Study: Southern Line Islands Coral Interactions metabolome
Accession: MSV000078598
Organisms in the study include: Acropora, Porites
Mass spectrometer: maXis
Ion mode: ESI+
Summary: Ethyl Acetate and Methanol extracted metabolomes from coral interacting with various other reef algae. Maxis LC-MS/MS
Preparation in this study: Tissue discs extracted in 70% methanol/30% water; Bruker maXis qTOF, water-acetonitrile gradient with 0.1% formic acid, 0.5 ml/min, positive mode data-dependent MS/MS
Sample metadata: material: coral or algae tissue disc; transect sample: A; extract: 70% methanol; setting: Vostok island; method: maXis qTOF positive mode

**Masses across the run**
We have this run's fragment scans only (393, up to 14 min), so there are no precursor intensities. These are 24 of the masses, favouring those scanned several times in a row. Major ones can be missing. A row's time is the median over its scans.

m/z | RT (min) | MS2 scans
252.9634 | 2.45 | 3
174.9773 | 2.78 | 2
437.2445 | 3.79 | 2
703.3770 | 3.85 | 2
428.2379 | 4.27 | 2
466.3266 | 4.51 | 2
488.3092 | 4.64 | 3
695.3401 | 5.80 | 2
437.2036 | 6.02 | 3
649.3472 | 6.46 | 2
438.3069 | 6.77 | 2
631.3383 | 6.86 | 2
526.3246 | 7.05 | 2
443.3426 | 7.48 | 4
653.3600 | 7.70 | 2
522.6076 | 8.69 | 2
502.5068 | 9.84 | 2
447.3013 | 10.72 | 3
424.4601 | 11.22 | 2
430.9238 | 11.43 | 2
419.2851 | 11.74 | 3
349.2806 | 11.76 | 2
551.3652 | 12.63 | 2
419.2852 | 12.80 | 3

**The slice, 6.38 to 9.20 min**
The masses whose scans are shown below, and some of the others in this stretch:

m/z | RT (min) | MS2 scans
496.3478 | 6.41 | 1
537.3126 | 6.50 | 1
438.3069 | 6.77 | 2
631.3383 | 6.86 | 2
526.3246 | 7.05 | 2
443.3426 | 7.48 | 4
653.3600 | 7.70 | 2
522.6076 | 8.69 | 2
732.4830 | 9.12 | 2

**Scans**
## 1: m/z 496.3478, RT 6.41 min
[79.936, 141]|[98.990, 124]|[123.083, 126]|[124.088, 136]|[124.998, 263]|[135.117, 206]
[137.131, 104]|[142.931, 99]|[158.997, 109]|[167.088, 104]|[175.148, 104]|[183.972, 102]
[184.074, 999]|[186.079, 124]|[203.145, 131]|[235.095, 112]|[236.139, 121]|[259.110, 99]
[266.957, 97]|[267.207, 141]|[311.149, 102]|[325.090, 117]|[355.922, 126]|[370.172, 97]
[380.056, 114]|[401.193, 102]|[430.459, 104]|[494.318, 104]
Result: Best ion formula, uncertain: C24H51NO7P+. A better scan would help confirm this.
Peak formulas, by exact mass:
124.998 C2H6O4P+
135.117 C10H15+
137.131 C10H17+
175.148 C13H19+
203.145 C14H19O+
235.095 C13H15O4+
236.139 C10H23NO3P+
267.207 C13H32O3P+

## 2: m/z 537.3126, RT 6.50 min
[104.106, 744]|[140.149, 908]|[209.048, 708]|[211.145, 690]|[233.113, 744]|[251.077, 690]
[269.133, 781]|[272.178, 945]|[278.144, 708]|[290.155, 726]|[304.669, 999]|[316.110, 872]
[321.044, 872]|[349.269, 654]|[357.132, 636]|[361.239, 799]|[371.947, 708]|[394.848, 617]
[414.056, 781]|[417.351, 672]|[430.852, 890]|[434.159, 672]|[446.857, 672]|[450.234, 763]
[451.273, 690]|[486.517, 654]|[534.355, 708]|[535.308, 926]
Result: Best ion formula, uncertain: C24H52NaO7P2+. This ion alone may not settle the call.

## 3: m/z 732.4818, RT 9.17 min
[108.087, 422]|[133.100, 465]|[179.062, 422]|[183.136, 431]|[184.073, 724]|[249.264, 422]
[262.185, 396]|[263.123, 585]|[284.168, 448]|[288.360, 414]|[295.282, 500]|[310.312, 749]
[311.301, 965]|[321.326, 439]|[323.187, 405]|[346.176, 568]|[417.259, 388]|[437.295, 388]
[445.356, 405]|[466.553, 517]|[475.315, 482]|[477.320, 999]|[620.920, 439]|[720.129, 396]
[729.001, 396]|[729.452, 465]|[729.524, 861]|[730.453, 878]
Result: Tentatively the lipid PS 32:2 (C38H70NO10P, [M+H]+).

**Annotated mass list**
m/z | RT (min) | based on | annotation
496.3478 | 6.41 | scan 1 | tentatively C24H51NO7P+
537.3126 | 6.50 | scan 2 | tentatively C24H52NaO7P2+
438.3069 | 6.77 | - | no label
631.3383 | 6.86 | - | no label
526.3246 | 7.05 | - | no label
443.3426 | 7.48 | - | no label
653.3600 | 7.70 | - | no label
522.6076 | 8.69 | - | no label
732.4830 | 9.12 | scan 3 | tentatively PS 32:2, C38H70NO10P [M+H]+